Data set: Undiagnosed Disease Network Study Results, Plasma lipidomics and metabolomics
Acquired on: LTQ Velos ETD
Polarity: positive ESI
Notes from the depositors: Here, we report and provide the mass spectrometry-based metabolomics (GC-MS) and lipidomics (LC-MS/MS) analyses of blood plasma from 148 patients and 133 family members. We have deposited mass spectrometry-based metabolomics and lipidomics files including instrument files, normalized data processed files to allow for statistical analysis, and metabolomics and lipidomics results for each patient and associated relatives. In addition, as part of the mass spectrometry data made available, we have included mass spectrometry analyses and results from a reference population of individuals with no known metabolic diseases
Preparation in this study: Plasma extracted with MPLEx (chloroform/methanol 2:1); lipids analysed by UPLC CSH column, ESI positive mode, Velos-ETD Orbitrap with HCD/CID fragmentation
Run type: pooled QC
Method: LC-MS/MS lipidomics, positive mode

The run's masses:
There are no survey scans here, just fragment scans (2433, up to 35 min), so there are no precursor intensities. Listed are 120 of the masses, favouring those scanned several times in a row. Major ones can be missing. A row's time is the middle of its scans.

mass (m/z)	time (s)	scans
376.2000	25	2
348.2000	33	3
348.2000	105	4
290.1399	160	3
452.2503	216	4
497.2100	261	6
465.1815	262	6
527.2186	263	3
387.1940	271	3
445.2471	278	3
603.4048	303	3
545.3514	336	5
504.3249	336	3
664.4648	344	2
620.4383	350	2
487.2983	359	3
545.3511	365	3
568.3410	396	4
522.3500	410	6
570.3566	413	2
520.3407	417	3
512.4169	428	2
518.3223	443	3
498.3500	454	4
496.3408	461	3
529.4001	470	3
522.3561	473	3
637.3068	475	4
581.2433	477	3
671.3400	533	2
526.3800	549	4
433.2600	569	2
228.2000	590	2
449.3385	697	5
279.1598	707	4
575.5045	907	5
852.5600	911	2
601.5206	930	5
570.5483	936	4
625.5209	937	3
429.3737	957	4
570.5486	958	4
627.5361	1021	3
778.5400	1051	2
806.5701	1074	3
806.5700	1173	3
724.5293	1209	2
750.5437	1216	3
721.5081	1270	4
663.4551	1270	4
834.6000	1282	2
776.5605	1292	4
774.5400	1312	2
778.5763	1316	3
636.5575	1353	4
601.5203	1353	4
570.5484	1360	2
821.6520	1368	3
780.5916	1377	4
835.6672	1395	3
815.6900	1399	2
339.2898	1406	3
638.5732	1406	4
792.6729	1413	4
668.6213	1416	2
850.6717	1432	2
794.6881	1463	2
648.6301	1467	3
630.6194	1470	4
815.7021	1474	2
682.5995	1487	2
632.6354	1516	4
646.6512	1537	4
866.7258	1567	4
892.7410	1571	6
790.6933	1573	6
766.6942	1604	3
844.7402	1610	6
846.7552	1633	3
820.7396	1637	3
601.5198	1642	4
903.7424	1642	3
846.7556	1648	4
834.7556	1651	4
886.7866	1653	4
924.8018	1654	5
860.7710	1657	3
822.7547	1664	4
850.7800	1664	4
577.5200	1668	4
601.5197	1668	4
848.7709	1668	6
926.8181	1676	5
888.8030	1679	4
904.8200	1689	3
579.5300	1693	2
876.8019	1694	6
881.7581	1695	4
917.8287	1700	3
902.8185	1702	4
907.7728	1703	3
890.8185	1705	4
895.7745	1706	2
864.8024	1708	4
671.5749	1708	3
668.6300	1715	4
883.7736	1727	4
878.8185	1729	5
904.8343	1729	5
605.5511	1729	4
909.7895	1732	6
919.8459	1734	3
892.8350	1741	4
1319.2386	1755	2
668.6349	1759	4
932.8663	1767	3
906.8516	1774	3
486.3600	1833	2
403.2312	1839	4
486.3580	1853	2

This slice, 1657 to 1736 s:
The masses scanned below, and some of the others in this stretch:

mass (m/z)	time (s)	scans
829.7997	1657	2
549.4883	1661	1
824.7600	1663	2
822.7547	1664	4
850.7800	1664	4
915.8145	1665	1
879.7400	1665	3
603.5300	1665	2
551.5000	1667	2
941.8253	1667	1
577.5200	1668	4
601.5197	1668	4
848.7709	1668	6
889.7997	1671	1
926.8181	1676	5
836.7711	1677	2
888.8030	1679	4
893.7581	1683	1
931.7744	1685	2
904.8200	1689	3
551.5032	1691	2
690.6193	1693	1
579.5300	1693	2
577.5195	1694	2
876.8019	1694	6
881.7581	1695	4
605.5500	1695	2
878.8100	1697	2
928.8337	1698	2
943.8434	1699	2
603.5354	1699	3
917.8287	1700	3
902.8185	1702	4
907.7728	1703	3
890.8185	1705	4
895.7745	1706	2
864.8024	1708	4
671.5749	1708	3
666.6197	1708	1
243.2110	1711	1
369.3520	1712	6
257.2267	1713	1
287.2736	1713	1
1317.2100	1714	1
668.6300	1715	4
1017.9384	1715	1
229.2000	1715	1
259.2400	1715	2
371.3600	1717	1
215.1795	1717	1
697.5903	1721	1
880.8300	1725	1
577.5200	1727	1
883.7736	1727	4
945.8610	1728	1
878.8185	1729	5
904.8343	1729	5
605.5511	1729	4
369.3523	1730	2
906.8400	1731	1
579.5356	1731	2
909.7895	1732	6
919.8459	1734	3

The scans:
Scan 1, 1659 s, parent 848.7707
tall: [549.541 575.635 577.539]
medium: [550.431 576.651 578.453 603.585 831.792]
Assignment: Ion formula C53H102NO6+; adduct and structure open. A better scan would help confirm this.

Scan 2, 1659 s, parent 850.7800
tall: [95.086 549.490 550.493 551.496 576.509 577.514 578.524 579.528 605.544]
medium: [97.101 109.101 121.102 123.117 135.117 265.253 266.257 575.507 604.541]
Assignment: Ion formula probably C53H102NO6+. The selected precursor is its M+2 isotope peak.

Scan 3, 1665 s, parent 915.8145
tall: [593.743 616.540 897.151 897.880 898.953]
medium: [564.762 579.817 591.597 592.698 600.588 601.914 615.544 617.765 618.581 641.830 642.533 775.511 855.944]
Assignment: Ion formula probably C57H107N2O6+. Another ion of the same compound would help confirm this.

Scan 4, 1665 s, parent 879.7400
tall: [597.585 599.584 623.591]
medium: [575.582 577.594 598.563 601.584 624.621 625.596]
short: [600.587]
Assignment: Ion formula C55H100NaO6+; adduct and structure open. A better scan would help confirm this.

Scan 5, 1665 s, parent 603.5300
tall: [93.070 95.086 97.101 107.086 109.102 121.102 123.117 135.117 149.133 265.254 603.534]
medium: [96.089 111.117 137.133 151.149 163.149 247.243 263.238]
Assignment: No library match. Formula candidates: C34H71N2O6+ 0.27. By mass alone: 135.117 C10H15+, 121.102 C9H13+, 109.102 C8H13+, 97.101 C7H13+, 95.086 C7H11+.

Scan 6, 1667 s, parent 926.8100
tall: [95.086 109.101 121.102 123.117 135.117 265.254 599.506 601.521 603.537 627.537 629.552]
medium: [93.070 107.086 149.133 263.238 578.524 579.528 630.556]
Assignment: Ion formula probably C59H106NO6+.

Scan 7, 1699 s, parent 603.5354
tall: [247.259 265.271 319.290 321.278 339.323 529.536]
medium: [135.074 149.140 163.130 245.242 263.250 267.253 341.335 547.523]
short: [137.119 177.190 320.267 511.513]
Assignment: Ion formula probably C39H71O4+.

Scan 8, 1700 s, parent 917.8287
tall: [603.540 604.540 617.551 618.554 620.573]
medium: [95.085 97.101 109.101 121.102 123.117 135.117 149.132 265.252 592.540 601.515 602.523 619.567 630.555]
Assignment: Ion formula probably C57H109N2O6+. Another ion of the same compound would help confirm this.

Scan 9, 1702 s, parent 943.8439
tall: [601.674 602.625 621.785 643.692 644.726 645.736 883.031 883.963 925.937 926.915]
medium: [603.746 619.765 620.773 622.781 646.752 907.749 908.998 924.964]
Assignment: Ion formula probably C59H111N2O6+. Another ion of the same compound would help confirm this.

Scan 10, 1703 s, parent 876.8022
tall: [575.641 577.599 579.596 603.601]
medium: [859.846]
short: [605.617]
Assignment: Ion formula C55H106NO6+; adduct and structure open. A better scan would help confirm this.

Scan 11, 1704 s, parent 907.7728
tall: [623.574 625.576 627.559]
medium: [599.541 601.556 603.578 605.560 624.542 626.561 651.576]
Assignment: C57H104NaO6+; most likely C57H104O6 as [M+Na]+. No structure assigned. Likely class: Glycerolipids. A better scan would help confirm this.

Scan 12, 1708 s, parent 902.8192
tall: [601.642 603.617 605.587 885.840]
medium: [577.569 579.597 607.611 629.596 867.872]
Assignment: Elutes with scan 11, and together they fit one molecule, C57H104O6, as [M+Na]+ there and [M+NH4]+ here. So this ion is probably C57H108NO6+.

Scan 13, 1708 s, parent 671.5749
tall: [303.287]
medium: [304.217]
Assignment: Ion formula C45H76NaO2+; adduct and structure open. A better scan would help confirm this. Some main peaks are unassigned, so the spectrum may be mixed.

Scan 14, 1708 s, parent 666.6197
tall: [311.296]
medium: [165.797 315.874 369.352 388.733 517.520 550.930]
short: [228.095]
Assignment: A weak lead: CE 18:2, C45H76O2, [M+NH4]+.

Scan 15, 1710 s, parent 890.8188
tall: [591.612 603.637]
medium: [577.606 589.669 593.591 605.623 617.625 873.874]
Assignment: Ion formula C56H108NO6+; adduct and structure open. A better scan would help confirm this.

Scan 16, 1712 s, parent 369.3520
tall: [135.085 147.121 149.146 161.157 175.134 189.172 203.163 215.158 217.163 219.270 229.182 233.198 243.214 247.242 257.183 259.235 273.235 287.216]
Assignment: Ion formula C27H45+; adduct and structure open. A better scan would help confirm this. Some main peaks are unassigned, so the spectrum may be mixed.

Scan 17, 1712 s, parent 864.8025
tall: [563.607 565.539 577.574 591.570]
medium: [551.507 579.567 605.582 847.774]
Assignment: Ion formula C54H106NO6+; adduct and structure open. A better scan would help confirm this.

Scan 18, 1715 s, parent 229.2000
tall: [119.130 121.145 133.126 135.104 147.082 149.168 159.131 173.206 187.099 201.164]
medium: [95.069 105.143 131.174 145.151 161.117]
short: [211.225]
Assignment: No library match. No confident formula. By mass alone: 119.130 C4H15N4+.

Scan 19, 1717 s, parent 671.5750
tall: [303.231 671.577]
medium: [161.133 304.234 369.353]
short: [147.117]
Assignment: Elutes with scan 14, and the two masses fit one molecule, C45H76O2, as [M+NH4]+ there and [M+Na]+ here. A weak lead: CE 18:2, C45H76O2, [M+Na]+.

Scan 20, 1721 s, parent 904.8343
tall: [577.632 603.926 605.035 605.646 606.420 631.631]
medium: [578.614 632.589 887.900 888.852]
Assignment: Ion formula probably C57H110NO6+.

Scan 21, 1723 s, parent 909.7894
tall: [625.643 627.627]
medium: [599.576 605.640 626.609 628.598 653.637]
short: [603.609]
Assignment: Ion formula C57H106NaO6+; adduct and structure open. A better scan would help confirm this.

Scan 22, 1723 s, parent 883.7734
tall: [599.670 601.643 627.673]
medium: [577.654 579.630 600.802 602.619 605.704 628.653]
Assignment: Ion formula C55H104NaO6+; adduct and structure open. A better scan would help confirm this.

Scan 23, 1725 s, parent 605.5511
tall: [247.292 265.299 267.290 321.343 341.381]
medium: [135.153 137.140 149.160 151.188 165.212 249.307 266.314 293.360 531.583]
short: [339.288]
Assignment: Ion formula probably C39H73O4+. A better scan would help confirm this.

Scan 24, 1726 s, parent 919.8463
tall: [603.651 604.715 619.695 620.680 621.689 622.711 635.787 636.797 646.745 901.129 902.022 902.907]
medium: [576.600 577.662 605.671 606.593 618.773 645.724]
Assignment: Ion formula probably C57H111N2O6+. Another ion of the same compound would help confirm this.

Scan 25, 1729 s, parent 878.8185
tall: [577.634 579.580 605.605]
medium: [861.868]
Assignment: Ion formula probably C55H108NO6+. A better scan would help confirm this.

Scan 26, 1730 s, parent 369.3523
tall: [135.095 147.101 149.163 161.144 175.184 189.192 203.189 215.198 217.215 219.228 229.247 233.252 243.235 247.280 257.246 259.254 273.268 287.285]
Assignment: Ion formula probably C27H45+. A better scan would help confirm this. Some main peaks are unassigned, so the spectrum may be mixed.

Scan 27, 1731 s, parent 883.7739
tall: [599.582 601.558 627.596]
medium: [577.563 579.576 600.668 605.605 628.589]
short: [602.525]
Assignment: C55H104NaO6+; most likely C55H104O6 as [M+Na]+. No structure assigned. Likely class: Glycerolipids. A better scan would help confirm this.

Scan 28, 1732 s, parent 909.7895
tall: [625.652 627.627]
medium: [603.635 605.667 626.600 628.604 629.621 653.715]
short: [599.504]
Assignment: Ion formula C57H106NaO6+; adduct and structure open. Likely class: Glycerolipids. A better scan would help confirm this.

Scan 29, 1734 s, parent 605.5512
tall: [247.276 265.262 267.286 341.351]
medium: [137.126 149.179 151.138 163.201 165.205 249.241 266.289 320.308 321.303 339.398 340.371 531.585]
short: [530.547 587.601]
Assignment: Ion formula C39H73O4+; adduct and structure open. A better scan would help confirm this.

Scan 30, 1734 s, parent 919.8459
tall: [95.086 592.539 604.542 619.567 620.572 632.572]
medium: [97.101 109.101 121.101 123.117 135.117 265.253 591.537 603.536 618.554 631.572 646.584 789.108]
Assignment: Ion formula probably C57H111N2O6+. Another ion of the same compound would help confirm this.

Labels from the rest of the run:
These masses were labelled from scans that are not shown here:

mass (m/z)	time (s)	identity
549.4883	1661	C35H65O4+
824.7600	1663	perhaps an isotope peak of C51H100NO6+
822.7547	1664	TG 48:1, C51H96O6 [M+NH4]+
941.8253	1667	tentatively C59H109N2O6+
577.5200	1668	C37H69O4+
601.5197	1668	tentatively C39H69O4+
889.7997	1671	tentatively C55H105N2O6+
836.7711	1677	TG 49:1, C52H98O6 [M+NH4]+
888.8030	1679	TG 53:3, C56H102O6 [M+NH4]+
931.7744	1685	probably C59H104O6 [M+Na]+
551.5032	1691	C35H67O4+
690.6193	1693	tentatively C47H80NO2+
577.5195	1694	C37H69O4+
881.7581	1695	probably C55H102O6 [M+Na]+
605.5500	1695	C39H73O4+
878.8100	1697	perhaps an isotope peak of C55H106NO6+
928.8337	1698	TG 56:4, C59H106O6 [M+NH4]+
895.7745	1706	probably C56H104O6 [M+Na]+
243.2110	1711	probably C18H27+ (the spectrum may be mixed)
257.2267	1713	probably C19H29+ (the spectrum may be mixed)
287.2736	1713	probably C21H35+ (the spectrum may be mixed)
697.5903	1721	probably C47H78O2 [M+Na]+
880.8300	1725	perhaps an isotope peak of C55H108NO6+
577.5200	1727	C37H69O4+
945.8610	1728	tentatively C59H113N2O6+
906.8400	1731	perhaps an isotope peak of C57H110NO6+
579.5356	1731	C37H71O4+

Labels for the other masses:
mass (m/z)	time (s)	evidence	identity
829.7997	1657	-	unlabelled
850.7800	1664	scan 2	perhaps an isotope peak of C53H102NO6+
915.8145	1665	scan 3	tentatively C57H107N2O6+
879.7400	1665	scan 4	probably C55H100NaO6+
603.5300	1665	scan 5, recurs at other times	unlabelled (perhaps background, or a peak's tail)
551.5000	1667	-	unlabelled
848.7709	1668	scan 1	probably C53H102NO6+
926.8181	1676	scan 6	perhaps an isotope peak of C59H106NO6+
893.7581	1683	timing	probably [M+Na]+ of the molecule that gives 888.8030 (TG 53:3)
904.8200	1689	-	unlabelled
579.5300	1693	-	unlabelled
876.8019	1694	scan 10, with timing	probably [M+NH4]+ of the molecule that gives 881.7581 (C55H102O6)
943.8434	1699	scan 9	tentatively C59H111N2O6+
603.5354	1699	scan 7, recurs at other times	tentatively C39H71O4+ (perhaps background, or a peak's tail)
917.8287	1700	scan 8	tentatively C57H109N2O6+
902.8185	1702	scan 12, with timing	probably [M+NH4]+ of the molecule that gives 907.7728 (C57H104O6)
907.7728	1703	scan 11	probably C57H104O6 [M+Na]+
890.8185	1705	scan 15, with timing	probably [M+NH4]+ of the molecule that gives 895.7745 (C56H104O6)
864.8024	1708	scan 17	probably C54H106NO6+
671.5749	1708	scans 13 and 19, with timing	probably [M+Na]+ of the molecule that gives 666.6197 (tentatively CE 18:2)
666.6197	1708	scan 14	tentatively CE 18:2, C45H76O2 [M+NH4]+
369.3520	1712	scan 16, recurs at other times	probably C27H45+ (the spectrum may be mixed) (perhaps background, or a peak's tail)
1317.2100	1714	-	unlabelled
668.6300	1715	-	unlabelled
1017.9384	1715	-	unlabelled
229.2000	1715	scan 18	unlabelled
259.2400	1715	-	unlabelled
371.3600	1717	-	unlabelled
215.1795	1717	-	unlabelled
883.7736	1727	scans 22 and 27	probably C55H104O6 [M+Na]+
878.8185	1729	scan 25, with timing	probably [M+NH4]+ of the molecule that gives 883.7736 (C55H104O6)
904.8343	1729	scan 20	tentatively C57H110NO6+
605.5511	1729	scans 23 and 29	tentatively C39H73O4+
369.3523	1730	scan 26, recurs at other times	tentatively C27H45+ (the spectrum may be mixed) (perhaps background, or a peak's tail)
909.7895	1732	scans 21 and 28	probably C57H106NaO6+
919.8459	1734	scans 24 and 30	tentatively C57H111N2O6+

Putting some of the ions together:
- At 1679 s, 2 masses probably come from one molecule, TG 53:3 (C56H102O6): 888.8030 [M+NH4]+ and 893.7581 [M+Na]+.
- At 1695 s, 2 masses probably come from one molecule, C55H102O6: 881.7581 [M+Na]+ and 876.8019 [M+NH4]+.
- At 1703 s, 2 masses probably come from one molecule, C57H104O6: 907.7728 [M+Na]+ and 902.8185 [M+NH4]+.
- At 1706 s, 2 masses probably come from one molecule, C56H104O6: 895.7745 [M+Na]+ and 890.8185 [M+NH4]+.
- At 1708 s, 2 masses probably come from one molecule, tentatively CE 18:2 (C45H76O2): 666.6197 [M+NH4]+ and 671.5749 [M+Na]+.
- At 1727 s, 2 masses probably come from one molecule, C55H104O6: 883.7736 [M+Na]+ and 878.8185 [M+NH4]+.